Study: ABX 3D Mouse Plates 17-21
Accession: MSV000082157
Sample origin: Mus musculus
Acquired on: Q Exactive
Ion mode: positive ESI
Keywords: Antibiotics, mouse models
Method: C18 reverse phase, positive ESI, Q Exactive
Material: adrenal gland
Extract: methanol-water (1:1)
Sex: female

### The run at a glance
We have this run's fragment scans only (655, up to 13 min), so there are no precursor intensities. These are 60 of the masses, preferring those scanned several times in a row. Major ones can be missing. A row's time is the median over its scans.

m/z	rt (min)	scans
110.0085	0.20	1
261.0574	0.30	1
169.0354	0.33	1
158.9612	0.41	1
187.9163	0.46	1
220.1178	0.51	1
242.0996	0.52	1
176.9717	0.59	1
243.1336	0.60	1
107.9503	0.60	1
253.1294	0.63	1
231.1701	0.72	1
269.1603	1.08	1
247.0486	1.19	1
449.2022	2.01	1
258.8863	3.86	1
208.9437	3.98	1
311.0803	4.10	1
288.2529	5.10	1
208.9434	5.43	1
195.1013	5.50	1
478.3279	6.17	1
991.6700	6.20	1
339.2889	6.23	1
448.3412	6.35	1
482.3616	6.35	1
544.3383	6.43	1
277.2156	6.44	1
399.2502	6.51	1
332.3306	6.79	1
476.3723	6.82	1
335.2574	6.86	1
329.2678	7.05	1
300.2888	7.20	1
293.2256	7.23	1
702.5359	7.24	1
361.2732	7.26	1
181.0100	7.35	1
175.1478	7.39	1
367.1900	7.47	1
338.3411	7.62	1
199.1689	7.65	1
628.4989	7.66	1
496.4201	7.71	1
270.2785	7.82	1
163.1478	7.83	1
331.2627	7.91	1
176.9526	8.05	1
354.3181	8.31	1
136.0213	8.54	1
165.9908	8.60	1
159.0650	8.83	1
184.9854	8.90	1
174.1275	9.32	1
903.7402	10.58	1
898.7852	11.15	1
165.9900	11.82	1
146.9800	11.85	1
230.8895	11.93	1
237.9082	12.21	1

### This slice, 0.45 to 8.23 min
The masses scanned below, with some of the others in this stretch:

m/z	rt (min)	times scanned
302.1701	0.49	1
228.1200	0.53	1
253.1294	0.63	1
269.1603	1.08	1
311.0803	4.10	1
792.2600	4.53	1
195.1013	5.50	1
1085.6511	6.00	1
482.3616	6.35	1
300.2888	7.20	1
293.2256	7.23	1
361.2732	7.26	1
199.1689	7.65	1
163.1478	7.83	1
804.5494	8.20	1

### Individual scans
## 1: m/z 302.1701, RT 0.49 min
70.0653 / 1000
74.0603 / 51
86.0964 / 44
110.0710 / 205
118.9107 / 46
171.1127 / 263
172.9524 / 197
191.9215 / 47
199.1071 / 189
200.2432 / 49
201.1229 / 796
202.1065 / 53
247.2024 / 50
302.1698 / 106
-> Likely formula C13H23N3O5 ([M+H]+, ion C13H24N3O5+).
Fragment ions:
- 302.1698 precursor
- 202.1065 C9H16NO4+
- 201.1229 C9H17N2O3+
- 199.1071 C9H15N2O3+
- 171.1127 C8H15N2O2+
- 110.0710 C5H8N3+
- 86.0964 C5H12N+
- 74.0603 C3H8NO+
- 70.0653 C4H8N+

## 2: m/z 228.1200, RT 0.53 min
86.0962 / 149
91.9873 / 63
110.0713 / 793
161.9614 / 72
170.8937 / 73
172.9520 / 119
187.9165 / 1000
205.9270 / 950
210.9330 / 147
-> Low-mass fragments fit 110.0713 C5H8N3+, 86.0962 C5H12N+. Possible markers: 110.0713 (histidine immonium).

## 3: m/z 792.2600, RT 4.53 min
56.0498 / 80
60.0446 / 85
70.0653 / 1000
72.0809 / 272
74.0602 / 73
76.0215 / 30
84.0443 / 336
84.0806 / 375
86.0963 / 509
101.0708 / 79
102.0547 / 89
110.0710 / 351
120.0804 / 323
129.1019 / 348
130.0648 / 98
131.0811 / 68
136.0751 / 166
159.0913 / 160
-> Low-mass fragments fit 159.0913 C10H11N2+, 136.0751 C8H10NO+, 131.0811 C5H11N2O2+, 130.0648 C9H8N+, 129.1019 C6H13N2O+, 120.0804 C8H10N+, 110.0710 C5H8N3+, 102.0547 C4H8NO2+, 101.0708 C4H9N2O+, 86.0963 C5H12N+, 84.0806 C5H10N+, 84.0443 C4H6NO+, 74.0602 C3H8NO+, 72.0809 C4H10N+, 70.0653 C4H8N+, 60.0446 C2H6NO+, 56.0498 C3H6N+. Possible markers: 159.0913 (tryptophan immonium), 136.0751 (tyrosine immonium), 120.0804 (phenylalanine immonium).

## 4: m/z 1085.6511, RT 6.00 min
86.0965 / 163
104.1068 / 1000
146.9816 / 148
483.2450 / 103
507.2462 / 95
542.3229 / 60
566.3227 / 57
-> Best ion formula, uncertain: C54H100N2NaO14P2+.
Fragment ions:
- 146.9816 C2H5NaO4P+
- 104.1068 C5H14NO+
- 86.0965 C5H12N+

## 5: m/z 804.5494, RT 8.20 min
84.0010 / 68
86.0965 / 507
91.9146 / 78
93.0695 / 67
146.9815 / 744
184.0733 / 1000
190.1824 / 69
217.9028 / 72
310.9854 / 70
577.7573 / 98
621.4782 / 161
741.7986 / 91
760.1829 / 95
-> Best ion formula, uncertain: C44H80NNaO8P+. Class: Glycerophospholipids.
Fragment ions:
- 146.9815 C2H5NaO4P+
- 93.0695 C7H9+
- 86.0965 C5H12N+

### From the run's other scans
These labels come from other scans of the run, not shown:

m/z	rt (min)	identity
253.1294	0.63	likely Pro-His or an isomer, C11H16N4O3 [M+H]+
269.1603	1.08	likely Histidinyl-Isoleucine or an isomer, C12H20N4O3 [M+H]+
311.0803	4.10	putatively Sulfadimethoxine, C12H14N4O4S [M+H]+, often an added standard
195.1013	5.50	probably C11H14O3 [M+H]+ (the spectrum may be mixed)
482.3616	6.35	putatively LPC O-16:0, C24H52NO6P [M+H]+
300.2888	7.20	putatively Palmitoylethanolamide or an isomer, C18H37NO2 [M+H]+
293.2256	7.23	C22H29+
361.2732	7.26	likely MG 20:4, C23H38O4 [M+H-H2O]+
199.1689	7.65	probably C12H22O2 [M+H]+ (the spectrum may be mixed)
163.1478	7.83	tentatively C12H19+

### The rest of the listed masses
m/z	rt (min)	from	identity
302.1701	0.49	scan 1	probably C13H23N3O5 [M+H]+
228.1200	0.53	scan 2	not assigned
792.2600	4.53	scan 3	not assigned
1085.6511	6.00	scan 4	tentatively C54H100N2NaO14P2+
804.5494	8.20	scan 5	tentatively C44H80NNaO8P+